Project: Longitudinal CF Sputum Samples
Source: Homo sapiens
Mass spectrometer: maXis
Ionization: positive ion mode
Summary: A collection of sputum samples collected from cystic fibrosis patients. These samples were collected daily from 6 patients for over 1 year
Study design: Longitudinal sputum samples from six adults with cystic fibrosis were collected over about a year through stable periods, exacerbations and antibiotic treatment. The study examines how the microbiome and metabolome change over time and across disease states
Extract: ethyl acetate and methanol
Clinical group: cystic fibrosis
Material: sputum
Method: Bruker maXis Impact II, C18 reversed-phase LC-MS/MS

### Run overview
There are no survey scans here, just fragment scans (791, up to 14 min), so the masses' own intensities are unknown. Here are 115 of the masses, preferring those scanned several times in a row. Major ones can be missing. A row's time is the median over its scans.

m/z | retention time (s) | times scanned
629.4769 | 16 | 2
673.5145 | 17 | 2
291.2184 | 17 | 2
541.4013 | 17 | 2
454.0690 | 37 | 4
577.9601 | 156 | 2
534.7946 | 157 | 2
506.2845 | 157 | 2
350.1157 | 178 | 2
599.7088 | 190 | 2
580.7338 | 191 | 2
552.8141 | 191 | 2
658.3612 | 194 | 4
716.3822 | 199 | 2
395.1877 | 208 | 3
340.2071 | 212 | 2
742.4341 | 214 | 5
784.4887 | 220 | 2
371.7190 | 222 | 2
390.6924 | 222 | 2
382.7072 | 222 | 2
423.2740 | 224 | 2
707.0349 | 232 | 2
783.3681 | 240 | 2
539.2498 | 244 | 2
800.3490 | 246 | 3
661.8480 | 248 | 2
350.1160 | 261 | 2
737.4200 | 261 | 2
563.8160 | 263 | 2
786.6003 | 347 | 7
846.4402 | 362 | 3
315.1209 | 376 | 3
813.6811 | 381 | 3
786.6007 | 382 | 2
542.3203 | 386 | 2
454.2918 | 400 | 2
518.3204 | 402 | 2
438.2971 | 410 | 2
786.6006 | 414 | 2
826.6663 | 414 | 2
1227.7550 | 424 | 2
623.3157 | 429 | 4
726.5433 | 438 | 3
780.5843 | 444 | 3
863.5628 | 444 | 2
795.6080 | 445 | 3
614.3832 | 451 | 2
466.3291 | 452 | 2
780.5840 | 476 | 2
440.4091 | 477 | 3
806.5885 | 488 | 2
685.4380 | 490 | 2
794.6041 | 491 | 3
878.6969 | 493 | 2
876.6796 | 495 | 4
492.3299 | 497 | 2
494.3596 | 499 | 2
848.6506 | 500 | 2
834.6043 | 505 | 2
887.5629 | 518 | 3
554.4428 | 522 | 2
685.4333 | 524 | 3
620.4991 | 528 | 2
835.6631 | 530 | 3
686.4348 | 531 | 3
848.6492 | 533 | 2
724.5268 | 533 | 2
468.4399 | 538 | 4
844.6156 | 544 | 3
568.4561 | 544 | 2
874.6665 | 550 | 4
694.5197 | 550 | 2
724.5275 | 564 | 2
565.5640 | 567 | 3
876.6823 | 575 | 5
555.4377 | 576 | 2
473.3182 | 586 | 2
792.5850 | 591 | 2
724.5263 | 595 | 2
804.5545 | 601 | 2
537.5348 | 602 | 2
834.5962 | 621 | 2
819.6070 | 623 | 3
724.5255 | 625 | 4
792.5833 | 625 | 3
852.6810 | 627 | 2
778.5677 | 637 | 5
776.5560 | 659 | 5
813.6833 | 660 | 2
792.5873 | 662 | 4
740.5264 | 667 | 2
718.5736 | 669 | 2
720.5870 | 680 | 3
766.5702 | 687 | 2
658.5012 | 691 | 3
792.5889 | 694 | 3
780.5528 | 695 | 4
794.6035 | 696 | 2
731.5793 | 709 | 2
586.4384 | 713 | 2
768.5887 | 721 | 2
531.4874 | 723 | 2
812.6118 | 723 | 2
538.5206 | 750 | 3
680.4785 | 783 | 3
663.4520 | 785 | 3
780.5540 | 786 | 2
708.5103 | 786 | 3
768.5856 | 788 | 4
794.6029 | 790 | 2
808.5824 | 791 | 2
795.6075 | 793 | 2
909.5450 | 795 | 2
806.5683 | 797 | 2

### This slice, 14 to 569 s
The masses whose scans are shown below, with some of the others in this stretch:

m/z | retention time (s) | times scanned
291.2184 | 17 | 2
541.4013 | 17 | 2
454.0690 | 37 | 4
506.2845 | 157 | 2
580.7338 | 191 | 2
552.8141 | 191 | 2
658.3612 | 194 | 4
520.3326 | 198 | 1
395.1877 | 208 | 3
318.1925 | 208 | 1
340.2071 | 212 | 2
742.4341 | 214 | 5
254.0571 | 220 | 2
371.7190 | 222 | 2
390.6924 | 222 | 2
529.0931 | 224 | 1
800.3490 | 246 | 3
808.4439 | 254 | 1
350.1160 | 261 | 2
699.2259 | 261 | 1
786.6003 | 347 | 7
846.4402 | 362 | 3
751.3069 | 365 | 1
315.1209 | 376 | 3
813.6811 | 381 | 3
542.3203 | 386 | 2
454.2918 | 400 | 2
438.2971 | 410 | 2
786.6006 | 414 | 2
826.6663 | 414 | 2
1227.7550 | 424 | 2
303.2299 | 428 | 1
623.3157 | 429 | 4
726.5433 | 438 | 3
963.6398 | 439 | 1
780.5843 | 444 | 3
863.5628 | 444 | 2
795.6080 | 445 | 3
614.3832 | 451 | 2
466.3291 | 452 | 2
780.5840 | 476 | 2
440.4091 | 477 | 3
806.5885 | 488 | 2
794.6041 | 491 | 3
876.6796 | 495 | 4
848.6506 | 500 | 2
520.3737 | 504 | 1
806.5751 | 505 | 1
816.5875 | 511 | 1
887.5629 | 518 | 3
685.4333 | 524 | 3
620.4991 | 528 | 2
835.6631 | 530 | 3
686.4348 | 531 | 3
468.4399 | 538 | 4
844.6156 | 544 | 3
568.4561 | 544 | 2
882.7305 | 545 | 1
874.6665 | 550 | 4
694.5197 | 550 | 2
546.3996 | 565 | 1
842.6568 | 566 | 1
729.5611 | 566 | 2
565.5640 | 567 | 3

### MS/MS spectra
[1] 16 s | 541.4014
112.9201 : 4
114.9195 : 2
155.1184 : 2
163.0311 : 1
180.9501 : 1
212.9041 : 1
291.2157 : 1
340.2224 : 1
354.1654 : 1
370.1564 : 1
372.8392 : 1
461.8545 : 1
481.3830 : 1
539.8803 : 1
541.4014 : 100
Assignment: Precursor loses C2H4O2 to 481.3830. Fragments with one fitting formula: 155.1184 C8H15N2O+. No confident formula. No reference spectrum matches.

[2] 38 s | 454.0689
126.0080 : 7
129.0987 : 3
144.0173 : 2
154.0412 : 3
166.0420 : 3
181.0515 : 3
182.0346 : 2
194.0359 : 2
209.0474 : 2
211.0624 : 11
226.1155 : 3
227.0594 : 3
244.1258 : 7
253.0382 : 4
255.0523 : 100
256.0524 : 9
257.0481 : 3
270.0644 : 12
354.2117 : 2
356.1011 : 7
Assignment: Tentative composition C13H20N5O9S2+. (p = 0.61).
Peaks: 356.1011: C13H18N5O5S+ (H2O4S lost)
Structure candidates for C13H19N5O9S2 [M+H]+, most likely first: SQ 26, CC(NS(=O)(=O)O)C(NC(=O)C(=NOC(C)(C)C(=O)O)c1csc(N)n1)C(=O)O, p=49%; none of these, p=51%

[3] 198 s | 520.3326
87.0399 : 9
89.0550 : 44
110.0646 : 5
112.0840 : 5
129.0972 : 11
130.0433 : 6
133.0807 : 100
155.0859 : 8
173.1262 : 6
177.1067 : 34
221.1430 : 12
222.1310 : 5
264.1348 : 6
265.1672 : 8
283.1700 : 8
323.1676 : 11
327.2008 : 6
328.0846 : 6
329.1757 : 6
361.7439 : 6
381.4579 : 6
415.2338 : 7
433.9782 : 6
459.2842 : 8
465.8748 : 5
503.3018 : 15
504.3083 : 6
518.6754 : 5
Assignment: Composition C22H50NO12+; not identified further. A better scan would help confirm this. Some main peaks are unassigned, so the spectrum may be mixed.

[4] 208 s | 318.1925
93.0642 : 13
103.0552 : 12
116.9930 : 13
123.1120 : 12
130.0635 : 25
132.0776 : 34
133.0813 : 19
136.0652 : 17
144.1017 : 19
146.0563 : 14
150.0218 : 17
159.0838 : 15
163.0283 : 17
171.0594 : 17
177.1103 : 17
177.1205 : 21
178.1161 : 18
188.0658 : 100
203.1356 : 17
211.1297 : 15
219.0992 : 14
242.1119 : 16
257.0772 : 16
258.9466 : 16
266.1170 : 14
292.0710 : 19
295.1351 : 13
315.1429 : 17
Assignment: Tentative composition C15H28NO6+. This spectrum alone may not be enough to confirm it. Some main peaks are unassigned, so the spectrum may be mixed.

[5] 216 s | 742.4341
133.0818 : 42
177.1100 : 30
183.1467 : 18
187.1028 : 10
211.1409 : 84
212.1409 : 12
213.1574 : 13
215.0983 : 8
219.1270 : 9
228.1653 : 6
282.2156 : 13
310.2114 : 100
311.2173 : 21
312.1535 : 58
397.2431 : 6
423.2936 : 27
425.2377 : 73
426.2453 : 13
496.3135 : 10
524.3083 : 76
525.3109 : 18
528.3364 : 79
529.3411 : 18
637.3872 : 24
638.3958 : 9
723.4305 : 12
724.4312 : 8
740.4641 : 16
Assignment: Likely formula C34H59N7O11 ([M+H]+, ion C34H60N7O11+). (p = 0.93).
Peaks: 637.3872: C31H53N6O8+ (C3H7NO3 lost); 310.2114: C16H28N3O3+; 282.2156: C15H28N3O2+; 215.0983: C4H15N4O6+; 211.1409: C6H19N4O4+

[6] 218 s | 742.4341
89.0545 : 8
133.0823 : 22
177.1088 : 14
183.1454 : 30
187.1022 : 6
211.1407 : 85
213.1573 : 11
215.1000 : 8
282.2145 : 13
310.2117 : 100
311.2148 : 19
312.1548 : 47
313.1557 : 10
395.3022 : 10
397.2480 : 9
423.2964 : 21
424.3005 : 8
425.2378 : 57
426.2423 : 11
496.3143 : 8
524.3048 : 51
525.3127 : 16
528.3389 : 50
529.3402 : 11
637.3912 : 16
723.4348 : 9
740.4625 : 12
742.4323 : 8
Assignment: Likely formula C34H59N7O11 ([M+H]+, ion C34H60N7O11+). (p = 0.95).
Peaks: 742.4323: C34H60N7O11+ (precursor); 637.3912: C31H53N6O8+ (C3H7NO3 lost); 310.2117: C16H28N3O3+; 211.1407: C6H19N4O4+

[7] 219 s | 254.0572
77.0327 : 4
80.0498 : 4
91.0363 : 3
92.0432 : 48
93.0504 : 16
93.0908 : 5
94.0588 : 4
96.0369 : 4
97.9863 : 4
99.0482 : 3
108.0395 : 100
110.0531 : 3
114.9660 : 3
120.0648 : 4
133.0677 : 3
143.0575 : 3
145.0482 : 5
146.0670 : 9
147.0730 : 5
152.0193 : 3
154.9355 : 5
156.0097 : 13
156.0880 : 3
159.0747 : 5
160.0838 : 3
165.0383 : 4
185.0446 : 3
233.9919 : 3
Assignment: Likely formula C10H11N3O3S ([M+H]+, ion C10H12N3O3S+). (p = 0.94).
Peaks: 156.0097: C6H6NO2S+ (C4H6N2O lost); 97.9863: C3NO3+ (C7H12N2S lost)

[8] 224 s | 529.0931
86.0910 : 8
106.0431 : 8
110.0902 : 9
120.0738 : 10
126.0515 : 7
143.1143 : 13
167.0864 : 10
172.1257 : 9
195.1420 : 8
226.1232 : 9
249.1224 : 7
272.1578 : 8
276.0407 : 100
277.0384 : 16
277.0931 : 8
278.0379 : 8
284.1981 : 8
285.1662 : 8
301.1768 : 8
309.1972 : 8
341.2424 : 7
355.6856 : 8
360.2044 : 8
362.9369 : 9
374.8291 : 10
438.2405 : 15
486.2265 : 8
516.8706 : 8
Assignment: Likely formula C10H11N3O3S ([2M+Na]+, ion C20H22N6NaO6S2+). This ion alone may not settle the call. (p = 0.77)

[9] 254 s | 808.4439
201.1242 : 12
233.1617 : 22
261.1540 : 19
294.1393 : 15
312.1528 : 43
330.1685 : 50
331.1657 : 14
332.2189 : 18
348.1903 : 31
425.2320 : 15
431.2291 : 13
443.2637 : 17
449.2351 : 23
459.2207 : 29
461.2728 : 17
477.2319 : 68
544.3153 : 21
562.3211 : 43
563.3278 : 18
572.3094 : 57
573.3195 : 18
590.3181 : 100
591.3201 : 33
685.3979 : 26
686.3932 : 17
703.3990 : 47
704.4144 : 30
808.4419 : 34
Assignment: Likely formula C38H61N7O12 ([M+H]+, ion C38H62N7O12+). (p = 0.82).
Peaks: 808.4419: C38H62N7O12+ (precursor); 703.3990: C35H55N6O9+ (C3H7NO3 lost); 685.3979: C33H57N4O11+ (C5H5N3O lost); 294.1393: C9H20N5O6+; 261.1540: C10H21N4O4+; 201.1242: C9H17N2O3+

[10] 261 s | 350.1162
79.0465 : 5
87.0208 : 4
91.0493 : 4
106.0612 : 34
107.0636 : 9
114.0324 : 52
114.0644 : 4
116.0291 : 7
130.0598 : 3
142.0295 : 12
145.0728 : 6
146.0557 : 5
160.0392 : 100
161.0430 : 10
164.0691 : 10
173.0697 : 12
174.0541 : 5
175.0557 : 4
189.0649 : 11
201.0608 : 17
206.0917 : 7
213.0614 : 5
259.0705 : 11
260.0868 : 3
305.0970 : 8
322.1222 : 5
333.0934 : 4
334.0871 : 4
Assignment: [M+H]+ of C16H19N3O4S; probably Ampicillin, CC1(C)SC2C(NC(=O)C(N)c3ccccc3)C(=O)N2C1C(=O)O or a near isomer. (p = 0.87). Likely class: Lactams.
Peaks: 334.0871: C15H16N3O4S+ (CH4 lost); 322.1222: C15H20N3O3S+ (CO lost); 305.0970: C15H17N2O3S+ (CH3NO lost); 259.0705: C13H11N2O4+ (C3H9NS lost); 206.0917: C10H12N3O2+ (C6H8O2S lost); 189.0649: C10H9N2O2+ (C6H11NO2S lost); 175.0557: C11H11S+ (C5H9N3O4 lost); 174.0541: C10H8NO2+ (C6H12N2O2S lost); 173.0697: C10H9N2O+ (C6H11NO3S lost); 164.0691: C9H10NO2+ (C7H10N2O2S lost); 160.0392: C9H6NO2+ (C7H14N2O2S lost); 146.0557: C4H8N3O3+; 91.0493: C2H7N2O2+

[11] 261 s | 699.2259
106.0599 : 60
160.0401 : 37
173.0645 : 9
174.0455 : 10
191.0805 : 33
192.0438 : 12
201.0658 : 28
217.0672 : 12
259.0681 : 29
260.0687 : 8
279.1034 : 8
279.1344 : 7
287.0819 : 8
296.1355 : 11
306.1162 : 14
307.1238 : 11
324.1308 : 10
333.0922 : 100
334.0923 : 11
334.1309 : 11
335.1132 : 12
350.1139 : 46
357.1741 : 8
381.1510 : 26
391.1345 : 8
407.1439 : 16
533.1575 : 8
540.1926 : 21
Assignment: Appears at about the same time as scan 10, and together they fit one molecule, C16H19N3O4S, as [M+H]+ there and [2M+H]+ here. That would make the ion C32H39N6O8S2+.
Peaks: 191.0805: C10H11N2O2+; 160.0401: C9H6NO2+

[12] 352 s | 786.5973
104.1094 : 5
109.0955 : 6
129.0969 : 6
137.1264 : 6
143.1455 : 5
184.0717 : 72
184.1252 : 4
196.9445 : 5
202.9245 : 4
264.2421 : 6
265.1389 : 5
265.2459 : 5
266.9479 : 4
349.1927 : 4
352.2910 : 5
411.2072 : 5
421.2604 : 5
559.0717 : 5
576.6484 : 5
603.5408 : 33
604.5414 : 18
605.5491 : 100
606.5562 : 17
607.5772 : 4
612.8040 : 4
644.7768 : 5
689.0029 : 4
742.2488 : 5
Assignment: Fragments are those of a phosphatidylcholine. Mass fits PC 36:2, C44H84NO8P, as [M+H]+. Only the total of carbons and double bonds is known.
Peaks: 607.5772: C43H75O+; 605.5491: C39H73O4+ (C5H12NO4P lost)

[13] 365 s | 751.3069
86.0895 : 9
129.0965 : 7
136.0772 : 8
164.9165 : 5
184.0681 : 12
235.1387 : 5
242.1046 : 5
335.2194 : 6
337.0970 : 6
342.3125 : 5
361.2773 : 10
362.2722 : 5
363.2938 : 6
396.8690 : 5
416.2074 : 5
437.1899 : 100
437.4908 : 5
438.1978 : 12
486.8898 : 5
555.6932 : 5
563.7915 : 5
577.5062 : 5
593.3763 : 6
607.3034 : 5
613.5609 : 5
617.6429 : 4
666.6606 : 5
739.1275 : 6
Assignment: Formula candidates: C40H51N2O8S2+ 0.27. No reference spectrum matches.

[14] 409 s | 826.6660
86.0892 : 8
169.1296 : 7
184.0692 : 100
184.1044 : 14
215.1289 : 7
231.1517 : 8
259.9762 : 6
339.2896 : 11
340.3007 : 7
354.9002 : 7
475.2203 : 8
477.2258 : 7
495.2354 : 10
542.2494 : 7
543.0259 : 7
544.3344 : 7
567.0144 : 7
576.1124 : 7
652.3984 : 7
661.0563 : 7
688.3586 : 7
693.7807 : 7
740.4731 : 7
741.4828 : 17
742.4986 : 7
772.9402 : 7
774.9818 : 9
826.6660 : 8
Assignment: Tentative composition C48H93NO7P+.

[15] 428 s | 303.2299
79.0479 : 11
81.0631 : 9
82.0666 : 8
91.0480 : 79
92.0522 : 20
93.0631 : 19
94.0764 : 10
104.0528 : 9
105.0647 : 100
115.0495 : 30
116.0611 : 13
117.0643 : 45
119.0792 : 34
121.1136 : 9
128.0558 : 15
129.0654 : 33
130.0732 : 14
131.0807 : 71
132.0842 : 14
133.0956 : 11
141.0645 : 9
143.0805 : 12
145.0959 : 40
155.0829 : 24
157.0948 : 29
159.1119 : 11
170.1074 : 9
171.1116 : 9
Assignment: Tentative composition C20H31O2+. Some main peaks are unassigned, so the spectrum may be mixed.

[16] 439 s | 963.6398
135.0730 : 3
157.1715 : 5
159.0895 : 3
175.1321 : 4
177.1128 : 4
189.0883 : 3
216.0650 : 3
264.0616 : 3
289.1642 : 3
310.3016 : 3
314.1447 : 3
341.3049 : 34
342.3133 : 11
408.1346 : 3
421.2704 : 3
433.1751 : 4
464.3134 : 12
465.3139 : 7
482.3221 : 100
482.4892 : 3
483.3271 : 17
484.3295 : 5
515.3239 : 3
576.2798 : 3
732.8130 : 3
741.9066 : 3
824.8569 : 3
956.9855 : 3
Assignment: Tentative composition C46H97N2O14P2+. A better scan would help confirm this. (p = 0.72).
Peaks: 342.3133: C24H40N+

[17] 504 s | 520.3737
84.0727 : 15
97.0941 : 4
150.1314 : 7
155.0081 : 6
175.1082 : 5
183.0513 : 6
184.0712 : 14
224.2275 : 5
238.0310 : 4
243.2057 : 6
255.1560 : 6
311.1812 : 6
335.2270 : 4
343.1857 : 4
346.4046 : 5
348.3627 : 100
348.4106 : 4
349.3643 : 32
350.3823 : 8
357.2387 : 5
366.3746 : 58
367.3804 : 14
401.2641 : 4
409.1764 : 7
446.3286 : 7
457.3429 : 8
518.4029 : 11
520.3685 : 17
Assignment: Probably LPE O-22:2, C27H54NO6P, as [M+H]+. (p = 0.81).
Peaks: 520.3685: C27H55NO6P+ (precursor); 457.3429: C26H50O4P+ (CH5NO2 lost); 366.3746: C24H48NO+ (C3H7O5P lost); 357.2387: C16H38O6P+ (C11H17N lost); 348.3627: C24H46N+ (C3H9O6P lost)

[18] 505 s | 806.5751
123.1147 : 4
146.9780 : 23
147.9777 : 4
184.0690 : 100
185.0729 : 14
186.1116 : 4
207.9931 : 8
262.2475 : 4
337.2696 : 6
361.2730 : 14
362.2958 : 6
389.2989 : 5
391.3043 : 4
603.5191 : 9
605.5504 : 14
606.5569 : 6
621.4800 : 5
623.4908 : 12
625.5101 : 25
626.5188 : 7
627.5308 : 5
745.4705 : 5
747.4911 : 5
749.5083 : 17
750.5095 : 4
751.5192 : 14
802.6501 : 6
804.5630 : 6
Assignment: Tentative composition C46H81NO8P+. A better scan would help confirm this.

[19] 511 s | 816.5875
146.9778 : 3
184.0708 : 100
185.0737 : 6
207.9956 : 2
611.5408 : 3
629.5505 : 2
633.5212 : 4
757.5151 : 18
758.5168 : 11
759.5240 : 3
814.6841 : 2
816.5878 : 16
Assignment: Tentative composition C46H84NNaO7P+. (p = 0.85). Likely class: Glycerophospholipids.
Peaks: 816.5878: C46H84NNaO7P+ (precursor); 757.5151: C43H75NaO7P+ (C3H9N lost)

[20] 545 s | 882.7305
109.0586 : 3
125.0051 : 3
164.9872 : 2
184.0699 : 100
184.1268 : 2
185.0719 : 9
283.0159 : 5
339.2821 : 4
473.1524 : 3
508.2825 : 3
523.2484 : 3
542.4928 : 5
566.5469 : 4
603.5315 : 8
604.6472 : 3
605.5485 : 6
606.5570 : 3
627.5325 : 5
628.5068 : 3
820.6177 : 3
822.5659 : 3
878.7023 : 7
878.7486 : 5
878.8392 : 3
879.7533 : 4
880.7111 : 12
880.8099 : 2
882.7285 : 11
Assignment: Tentative composition C52H101NO7P+.

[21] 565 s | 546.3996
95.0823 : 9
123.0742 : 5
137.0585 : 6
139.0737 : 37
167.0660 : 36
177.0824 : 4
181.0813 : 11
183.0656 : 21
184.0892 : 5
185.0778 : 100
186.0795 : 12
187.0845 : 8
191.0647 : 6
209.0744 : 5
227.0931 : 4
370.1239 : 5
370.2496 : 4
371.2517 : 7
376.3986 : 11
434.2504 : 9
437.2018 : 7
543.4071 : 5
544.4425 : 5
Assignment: Tentative composition C29H56NO8+. This ion alone may not settle the call. Some main peaks are unassigned, so the spectrum may be mixed.

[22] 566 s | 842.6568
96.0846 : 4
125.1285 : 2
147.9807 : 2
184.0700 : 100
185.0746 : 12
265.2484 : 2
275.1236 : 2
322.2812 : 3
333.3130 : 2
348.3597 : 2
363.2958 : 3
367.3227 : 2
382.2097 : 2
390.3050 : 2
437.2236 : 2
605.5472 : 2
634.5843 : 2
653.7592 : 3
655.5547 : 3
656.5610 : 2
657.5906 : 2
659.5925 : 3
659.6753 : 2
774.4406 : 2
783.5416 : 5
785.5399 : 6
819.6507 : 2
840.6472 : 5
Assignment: Tentative composition C48H93NO8P+.

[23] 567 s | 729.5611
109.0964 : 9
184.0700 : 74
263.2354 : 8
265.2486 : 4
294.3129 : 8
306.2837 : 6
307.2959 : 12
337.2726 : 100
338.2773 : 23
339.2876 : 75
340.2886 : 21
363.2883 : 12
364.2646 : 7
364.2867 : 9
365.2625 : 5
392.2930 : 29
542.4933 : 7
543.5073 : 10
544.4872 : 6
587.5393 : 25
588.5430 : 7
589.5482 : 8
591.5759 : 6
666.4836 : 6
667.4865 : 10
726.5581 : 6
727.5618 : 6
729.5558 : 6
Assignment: Composition C41H79NO7P+; not identified further. (p = 0.90) Likely class: Glycerophospholipids. What was isolated is the M+1 isotope of that ion.

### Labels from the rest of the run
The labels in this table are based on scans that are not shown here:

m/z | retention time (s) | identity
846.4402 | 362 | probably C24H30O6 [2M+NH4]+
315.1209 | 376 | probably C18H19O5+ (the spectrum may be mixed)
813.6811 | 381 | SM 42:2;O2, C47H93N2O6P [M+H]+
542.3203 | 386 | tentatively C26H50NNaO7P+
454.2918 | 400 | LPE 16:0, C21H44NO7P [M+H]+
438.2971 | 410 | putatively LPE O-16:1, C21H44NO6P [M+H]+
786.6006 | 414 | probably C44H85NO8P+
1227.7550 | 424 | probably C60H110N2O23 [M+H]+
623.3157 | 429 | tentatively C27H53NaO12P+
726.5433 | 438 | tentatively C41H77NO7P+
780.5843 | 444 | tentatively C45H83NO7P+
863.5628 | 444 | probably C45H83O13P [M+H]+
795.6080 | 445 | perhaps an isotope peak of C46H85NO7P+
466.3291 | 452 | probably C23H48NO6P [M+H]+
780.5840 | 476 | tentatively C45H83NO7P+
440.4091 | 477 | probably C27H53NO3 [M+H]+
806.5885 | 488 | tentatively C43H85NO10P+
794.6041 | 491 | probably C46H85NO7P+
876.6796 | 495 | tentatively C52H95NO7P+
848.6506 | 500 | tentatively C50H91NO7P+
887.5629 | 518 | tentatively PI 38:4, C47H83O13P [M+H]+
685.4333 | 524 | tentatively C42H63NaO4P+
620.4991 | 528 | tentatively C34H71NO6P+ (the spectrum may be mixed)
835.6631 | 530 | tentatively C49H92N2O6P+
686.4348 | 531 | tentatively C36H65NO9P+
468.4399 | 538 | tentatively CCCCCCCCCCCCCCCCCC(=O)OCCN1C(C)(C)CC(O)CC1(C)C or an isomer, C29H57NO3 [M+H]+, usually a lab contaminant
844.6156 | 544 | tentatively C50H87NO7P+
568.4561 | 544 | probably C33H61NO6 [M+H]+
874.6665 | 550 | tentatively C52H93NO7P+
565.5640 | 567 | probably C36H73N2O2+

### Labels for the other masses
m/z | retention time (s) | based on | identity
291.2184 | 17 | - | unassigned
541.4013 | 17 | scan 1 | unassigned
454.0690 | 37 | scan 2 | tentatively C13H20N5O9S2+
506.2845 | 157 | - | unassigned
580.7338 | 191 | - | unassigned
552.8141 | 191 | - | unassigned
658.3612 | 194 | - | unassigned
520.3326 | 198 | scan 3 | probably C22H50NO12+ (the spectrum may be mixed), in a PEG-type series, so probably a contaminant
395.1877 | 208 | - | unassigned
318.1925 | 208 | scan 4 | tentatively C15H28NO6+ (the spectrum may be mixed)
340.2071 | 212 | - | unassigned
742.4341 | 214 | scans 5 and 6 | probably C34H59N7O11 [M+H]+
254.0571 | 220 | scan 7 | probably C10H11N3O3S [M+H]+
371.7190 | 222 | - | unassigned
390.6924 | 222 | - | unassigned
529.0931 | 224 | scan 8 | probably C10H11N3O3S [2M+Na]+
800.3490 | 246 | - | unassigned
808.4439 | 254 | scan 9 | probably C38H61N7O12 [M+H]+
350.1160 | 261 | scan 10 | likely Ampicillin or an isomer, C16H19N3O4S [M+H]+
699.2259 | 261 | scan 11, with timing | probably [2M+H]+ of the molecule that gives 350.1160 (likely Ampicillin or an isomer)
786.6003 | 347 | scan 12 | PC 36:2, C44H84NO8P [M+H]+
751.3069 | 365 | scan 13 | unassigned
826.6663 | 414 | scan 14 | tentatively C48H93NO7P+
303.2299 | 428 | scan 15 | tentatively C20H31O2+ (the spectrum may be mixed)
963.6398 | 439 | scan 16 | tentatively C46H97N2O14P2+
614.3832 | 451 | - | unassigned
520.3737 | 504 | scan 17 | likely LPE O-22:2, C27H54NO6P [M+H]+
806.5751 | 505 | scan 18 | tentatively C46H81NO8P+
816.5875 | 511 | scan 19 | tentatively C46H84NNaO7P+
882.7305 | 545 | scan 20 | tentatively C52H101NO7P+
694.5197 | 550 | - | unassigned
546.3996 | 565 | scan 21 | tentatively C29H56NO8+ (the spectrum may be mixed)
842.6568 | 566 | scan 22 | tentatively C48H93NO8P+
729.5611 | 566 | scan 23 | perhaps an isotope peak of C41H79NO7P+

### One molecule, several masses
- At 261 s, 2 masses probably come from one molecule, likely Ampicillin or an isomer (C16H19N3O4S): 350.1160 [M+H]+ and 699.2259 [2M+H]+.